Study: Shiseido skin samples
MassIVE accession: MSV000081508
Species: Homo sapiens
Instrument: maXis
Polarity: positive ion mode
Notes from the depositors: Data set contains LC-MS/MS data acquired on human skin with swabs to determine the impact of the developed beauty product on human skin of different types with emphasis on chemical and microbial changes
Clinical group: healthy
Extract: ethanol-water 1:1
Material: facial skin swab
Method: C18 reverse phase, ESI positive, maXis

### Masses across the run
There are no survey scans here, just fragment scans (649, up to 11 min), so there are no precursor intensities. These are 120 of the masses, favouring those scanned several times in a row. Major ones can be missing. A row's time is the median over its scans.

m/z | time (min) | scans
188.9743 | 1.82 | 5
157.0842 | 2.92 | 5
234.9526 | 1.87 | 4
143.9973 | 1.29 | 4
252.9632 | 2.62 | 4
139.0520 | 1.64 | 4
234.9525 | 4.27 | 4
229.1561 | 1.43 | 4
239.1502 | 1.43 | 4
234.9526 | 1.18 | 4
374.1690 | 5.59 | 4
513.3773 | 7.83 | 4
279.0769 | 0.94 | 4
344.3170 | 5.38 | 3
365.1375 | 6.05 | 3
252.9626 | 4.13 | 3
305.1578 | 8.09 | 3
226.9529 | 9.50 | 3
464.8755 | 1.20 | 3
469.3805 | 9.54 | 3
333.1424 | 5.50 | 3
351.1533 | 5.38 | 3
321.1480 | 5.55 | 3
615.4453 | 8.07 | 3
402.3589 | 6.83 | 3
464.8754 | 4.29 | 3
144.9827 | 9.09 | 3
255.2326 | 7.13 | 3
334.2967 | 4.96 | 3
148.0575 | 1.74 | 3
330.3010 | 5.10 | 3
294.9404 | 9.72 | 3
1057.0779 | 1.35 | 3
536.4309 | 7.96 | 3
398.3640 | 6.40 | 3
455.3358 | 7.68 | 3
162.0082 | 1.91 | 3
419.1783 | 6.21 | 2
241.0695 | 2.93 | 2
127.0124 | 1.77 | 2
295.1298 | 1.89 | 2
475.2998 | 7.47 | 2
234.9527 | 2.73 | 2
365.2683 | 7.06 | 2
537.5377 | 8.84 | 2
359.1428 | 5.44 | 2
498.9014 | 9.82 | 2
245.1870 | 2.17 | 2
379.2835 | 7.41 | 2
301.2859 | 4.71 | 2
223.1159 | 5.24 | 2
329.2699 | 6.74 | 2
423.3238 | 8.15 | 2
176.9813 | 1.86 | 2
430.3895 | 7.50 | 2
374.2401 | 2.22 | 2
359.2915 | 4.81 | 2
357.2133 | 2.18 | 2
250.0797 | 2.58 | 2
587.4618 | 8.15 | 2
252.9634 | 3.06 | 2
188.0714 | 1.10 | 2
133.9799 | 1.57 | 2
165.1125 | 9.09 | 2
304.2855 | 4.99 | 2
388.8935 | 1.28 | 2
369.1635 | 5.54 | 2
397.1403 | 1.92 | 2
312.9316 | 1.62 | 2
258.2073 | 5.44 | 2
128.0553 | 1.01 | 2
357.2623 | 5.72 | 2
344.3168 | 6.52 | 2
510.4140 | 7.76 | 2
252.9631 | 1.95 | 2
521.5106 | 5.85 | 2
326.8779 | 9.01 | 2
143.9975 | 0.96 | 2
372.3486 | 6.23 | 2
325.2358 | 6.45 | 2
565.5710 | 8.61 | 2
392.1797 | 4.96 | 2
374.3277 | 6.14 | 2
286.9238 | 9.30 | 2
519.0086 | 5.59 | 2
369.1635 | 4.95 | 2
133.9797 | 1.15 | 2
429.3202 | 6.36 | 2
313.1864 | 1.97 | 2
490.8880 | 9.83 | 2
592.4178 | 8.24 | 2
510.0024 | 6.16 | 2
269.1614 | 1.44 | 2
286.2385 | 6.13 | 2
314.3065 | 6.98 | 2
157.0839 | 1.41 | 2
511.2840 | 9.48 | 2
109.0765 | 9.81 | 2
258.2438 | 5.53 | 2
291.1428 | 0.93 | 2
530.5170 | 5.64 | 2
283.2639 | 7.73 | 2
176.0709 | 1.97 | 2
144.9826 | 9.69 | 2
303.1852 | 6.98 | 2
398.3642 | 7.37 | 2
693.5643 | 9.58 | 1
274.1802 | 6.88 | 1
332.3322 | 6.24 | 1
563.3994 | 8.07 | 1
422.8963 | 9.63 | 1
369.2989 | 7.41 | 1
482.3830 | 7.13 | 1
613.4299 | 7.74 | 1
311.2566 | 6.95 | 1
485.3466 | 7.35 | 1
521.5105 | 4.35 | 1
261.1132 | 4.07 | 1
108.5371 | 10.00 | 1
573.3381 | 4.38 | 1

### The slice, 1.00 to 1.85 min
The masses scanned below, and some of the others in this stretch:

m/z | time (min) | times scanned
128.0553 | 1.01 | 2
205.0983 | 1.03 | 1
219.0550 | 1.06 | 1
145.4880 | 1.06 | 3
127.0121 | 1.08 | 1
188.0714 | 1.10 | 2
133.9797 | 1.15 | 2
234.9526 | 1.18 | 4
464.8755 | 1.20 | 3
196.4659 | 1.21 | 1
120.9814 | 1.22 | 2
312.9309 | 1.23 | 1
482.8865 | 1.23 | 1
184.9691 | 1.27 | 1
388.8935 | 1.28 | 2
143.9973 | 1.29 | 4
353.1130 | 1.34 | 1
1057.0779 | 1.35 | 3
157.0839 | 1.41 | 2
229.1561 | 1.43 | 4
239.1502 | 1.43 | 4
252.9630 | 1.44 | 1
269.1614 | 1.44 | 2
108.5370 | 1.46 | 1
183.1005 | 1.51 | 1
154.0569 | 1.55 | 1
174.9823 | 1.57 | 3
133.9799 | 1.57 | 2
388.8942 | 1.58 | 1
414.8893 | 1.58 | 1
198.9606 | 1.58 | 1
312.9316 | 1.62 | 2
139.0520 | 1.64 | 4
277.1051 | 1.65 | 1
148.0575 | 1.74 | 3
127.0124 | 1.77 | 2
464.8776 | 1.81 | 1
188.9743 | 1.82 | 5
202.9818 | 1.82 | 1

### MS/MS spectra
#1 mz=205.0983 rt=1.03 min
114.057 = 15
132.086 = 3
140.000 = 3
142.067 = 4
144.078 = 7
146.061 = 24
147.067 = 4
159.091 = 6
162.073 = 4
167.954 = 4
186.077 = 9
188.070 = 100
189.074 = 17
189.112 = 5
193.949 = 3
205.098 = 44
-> [M+H]+ of C11H12N2O2; best candidate, uncertain: Tryptophan, NC(Cc1c[nH]c2ccccc12)C(=O)O. Class: Indoles and derivatives. A better scan would help confirm this.
Peak formulas, by exact mass:
- 205.098 = C11H13N2O2+ (precursor)
- 188.070 = C11H10NO2+ (NH3 lost)
- 159.091 = C10H11N2+ (CH2O2 lost)
- 146.061 = C9H8NO+ (C2H5NO lost)
Possible structures for C11H12N2O2 [M+H]+ (probability):
- Tryptophan, NC(Cc1c[nH]c2ccccc12)C(=O)O: 0.60
- 2-(1H-indol-3-ylmethylamino)acetic acid, O=C(O)CNCc1c[nH]c2ccccc12: 0.16
- something else: 0.24

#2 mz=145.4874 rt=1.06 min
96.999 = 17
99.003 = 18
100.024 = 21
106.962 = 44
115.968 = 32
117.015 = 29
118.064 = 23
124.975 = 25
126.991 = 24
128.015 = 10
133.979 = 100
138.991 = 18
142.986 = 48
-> Reads as inorganic or metal-containing ion.

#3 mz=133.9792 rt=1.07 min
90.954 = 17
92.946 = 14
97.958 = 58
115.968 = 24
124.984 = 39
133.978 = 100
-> Reads as inorganic or metal-containing ion. A better scan would help confirm this.

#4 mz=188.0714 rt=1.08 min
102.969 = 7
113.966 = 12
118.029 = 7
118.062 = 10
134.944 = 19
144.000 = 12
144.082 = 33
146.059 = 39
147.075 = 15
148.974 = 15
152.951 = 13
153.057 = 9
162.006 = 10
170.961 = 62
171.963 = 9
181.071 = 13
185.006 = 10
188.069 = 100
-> Comes out with scan 1, and the two masses fit one molecule, C11H12N2O2, as [M+H]+ there and [M+H-NH3]+ here. That would make the ion C11H10NO2+.

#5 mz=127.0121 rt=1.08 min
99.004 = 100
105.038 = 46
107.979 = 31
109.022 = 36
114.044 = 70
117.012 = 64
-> Reads as inorganic or metal-containing ion. A better scan would help confirm this.

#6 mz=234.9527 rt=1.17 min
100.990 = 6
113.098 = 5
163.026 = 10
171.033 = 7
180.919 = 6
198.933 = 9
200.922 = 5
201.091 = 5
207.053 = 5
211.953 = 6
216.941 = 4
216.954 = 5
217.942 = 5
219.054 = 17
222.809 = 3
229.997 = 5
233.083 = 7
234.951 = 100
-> Reads as inorganic or metal-containing ion. A better scan would help confirm this.

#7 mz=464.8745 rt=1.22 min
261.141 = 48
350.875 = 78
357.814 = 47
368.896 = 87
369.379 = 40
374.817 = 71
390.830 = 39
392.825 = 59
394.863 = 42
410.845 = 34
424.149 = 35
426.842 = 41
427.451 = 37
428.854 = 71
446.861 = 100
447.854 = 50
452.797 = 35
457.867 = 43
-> Precursor loses H2O to 446.861, 2 H2O to 428.854, 3 H2O to 410.845.

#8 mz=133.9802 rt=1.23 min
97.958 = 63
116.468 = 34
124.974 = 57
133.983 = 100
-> Reads as inorganic or metal-containing ion. A better scan would help confirm this.

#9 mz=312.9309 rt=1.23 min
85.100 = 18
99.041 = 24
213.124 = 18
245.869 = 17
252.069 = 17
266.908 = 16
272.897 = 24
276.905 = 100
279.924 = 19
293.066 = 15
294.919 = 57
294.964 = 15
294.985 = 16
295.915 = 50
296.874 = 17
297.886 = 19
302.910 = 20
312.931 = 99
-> Reads as inorganic or metal-containing ion. A better scan would help confirm this.

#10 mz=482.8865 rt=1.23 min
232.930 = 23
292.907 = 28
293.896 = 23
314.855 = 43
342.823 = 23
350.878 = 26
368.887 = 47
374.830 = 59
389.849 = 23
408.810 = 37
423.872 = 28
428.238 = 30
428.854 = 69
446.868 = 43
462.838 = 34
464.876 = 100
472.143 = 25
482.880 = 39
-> Precursor loses H2O to 464.876, 2 H2O to 446.868, 3 H2O to 428.854.

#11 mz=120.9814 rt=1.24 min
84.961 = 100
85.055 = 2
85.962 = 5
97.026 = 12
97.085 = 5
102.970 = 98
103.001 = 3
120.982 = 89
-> Precursor loses H2O to 102.970, 2 H2O to 84.961.

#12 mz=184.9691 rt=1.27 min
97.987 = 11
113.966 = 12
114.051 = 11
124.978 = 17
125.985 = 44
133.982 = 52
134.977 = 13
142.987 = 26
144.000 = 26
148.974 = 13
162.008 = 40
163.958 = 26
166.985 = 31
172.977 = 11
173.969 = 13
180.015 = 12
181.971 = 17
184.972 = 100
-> Reads as inorganic or metal-containing ion. A better scan would help confirm this.

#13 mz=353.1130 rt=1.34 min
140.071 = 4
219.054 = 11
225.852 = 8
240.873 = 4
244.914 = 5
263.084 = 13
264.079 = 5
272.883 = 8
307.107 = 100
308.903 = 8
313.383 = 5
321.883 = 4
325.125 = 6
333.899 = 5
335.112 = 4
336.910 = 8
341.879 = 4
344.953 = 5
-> Ion C19H17N2O5+, likely [M+H]+ of C19H16N2O5; structure open.
Peak formulas, by exact mass:
- 307.107 = C18H15N2O3+ (CH2O2 lost)
- 263.084 = C16H11N2O2+ (C3H6O3 lost)
- 140.071 = C7H10NO2+

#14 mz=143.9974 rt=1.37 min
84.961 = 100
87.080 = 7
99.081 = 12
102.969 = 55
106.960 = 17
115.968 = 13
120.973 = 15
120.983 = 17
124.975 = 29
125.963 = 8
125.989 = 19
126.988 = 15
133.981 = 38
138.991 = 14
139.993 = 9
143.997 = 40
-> Reads as inorganic or metal-containing ion.

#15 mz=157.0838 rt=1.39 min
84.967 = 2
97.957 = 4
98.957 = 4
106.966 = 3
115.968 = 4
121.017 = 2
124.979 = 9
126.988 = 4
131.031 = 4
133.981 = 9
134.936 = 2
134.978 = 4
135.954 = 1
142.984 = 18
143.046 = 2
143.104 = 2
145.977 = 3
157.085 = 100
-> Best ion formula, uncertain: C6H14NaO3+. A better scan would help confirm this.

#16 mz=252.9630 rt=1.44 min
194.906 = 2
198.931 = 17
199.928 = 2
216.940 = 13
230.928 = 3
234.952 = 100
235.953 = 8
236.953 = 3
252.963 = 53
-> Reads as inorganic or metal-containing ion.

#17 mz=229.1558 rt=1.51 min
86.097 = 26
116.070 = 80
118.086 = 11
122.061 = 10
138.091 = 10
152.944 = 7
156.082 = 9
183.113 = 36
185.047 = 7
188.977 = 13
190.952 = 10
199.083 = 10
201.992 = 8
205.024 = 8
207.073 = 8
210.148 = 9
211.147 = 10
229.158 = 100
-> Ion C11H21N2O3+, likely [M+H]+ of C11H20N2O3; structure open. Class: Carboxylic acids and derivatives. A better scan would help confirm this.
Peak formulas, by exact mass:
- 183.113 = C9H15N2O2+ (C2H6O lost)
- 138.091 = C8H12NO+ (C3H9NO2 lost)
- 122.061 = C7H8NO+
- 118.086 = C5H12NO2+
- 116.070 = C5H10NO2+
- 86.097 = C5H12N+
Possible structures for C11H20N2O3 [M+H]+ (probability):
- H-Ile-Pro-OH, CCC(C)C(N)C(=O)N1CCCC1C(=O)O: 0.17
- Leucylproline, CC(C)CC(N)C(=O)N1CCCC1C(=O)O: 0.09
- something else: 0.74

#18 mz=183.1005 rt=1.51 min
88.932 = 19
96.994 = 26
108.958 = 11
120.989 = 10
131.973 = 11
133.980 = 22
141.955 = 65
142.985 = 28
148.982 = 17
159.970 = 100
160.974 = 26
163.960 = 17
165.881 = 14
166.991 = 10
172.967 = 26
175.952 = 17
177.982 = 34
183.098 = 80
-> Reads as inorganic or metal-containing ion. A better scan would help confirm this.

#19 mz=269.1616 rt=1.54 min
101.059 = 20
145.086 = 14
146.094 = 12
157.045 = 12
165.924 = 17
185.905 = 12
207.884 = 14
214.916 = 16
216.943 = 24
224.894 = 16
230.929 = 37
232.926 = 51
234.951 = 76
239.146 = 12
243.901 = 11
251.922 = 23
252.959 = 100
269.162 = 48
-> Best ion formula, uncertain: C11H25O7+. A better scan would help confirm this. Some main peaks are unassigned, so the spectrum may be mixed.

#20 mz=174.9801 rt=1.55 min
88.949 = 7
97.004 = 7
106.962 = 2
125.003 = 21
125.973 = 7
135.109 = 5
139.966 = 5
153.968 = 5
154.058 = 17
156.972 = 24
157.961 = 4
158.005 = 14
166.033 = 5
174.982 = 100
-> Reads as inorganic or metal-containing ion. A better scan would help confirm this.

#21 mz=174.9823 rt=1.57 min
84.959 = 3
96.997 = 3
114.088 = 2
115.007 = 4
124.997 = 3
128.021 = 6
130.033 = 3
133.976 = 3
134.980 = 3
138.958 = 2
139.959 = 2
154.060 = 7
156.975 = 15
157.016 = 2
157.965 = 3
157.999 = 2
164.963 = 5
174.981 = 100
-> Reads as inorganic or metal-containing ion. A better scan would help confirm this.

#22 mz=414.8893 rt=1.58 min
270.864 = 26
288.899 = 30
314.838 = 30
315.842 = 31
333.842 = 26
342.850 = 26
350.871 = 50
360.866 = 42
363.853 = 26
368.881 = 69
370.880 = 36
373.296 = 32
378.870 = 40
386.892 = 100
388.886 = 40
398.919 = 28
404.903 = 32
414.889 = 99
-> Precursor loses CO to 386.892, 2 H2O to 378.870, CH2O2 to 368.881, CH2O2 + H2O to 350.871.

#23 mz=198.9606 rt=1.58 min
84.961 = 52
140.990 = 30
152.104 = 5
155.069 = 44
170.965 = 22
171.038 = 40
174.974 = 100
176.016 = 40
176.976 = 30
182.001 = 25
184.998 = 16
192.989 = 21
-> Precursor loses CO to 170.965.

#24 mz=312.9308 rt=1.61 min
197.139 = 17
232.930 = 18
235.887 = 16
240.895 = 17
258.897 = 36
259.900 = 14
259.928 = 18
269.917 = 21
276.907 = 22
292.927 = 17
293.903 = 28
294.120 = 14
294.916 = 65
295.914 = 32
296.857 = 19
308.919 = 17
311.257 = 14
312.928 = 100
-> Reads as inorganic or metal-containing ion. A better scan would help confirm this.

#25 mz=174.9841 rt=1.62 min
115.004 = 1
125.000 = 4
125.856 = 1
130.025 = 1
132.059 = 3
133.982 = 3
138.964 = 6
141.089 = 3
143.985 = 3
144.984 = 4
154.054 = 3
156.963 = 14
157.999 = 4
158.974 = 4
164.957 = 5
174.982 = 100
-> Reads as inorganic or metal-containing ion. A better scan would help confirm this.

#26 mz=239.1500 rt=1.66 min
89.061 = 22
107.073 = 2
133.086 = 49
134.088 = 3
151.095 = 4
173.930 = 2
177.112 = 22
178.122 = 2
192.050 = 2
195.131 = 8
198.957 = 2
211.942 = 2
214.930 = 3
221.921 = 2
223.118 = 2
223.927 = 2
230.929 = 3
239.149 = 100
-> Likely pentaethylene glycol, OCCOCCOCCOCCOCCO (C10H22O6, [M+H]+). Class: Organooxygen compounds. A better scan would help confirm this.
Peak formulas, by exact mass:
- 239.149 = C10H23O6+ (precursor)
- 177.112 = C8H17O4+ (*CCOCCOCCOCCO)
- 151.095 = C6H15O4+ (*OCCOCCOCCO)
- 133.086 = C6H13O3+ (*CCOCCOCCO)
- 89.061 = C4H9O2+ (*CCOCCO)
Possible structures for C10H22O6 [M+H]+ (probability):
- pentaethylene glycol, OCCOCCOCCOCCOCCO: 0.83
- something else: 0.17

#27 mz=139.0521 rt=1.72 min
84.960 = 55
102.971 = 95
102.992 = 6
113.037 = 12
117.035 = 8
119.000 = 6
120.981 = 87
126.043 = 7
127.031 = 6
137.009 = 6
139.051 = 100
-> Reads as inorganic or metal-containing ion.

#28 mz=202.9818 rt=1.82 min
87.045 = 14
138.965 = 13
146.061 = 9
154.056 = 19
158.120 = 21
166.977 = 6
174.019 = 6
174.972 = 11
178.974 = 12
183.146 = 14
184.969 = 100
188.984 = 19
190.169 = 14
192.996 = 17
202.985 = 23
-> Precursor loses CH2O2 + H2O to 138.965.

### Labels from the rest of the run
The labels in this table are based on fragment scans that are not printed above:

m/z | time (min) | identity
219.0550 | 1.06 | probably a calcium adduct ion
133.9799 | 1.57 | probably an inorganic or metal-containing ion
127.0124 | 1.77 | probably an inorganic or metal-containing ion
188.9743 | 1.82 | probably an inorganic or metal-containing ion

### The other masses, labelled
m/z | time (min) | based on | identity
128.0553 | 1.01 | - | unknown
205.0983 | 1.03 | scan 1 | tentatively Tryptophan, C11H12N2O2 [M+H]+
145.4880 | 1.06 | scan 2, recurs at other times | probably an inorganic or metal-containing ion (perhaps background, or a peak's tail)
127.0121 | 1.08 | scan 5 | probably an inorganic or metal-containing ion
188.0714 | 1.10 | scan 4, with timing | probably [M+H-NH3]+ of the molecule that gives 205.0983 (tentatively Tryptophan)
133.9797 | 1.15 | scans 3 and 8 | probably an inorganic or metal-containing ion
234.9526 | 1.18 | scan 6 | probably an inorganic or metal-containing ion
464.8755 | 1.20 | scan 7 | unknown
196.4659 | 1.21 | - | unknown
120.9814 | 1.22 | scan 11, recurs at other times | unknown (perhaps background, or a peak's tail)
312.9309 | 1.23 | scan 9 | probably an inorganic or metal-containing ion
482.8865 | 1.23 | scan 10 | unknown
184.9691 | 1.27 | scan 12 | probably an inorganic or metal-containing ion
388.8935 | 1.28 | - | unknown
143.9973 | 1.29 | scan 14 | probably an inorganic or metal-containing ion
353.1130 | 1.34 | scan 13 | probably C19H16N2O5 [M+H]+
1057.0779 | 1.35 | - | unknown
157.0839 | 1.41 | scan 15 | tentatively C6H14NaO3+
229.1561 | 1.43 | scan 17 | probably C11H20N2O3 [M+H]+
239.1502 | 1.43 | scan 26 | likely pentaethylene glycol, C10H22O6 [M+H]+, usually a lab contaminant
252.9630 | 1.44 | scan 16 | probably an inorganic or metal-containing ion
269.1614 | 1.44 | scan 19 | tentatively C11H25O7+ (the spectrum may be mixed)
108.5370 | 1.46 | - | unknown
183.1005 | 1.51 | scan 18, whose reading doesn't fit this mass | unknown
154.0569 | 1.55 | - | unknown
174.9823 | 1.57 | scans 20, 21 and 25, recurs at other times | probably an inorganic or metal-containing ion (perhaps background, or a peak's tail)
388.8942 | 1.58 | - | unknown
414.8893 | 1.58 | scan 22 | unknown
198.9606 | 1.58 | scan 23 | unknown
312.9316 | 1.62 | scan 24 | probably an inorganic or metal-containing ion
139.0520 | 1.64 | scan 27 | probably an inorganic or metal-containing ion
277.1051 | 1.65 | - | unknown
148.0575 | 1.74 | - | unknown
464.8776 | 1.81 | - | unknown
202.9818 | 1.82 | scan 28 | unknown

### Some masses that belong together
- At 1.03 min, 2 masses probably come from one molecule, tentatively Tryptophan (C11H12N2O2): 205.0983 [M+H]+ and 188.0714 [M+H-NH3]+.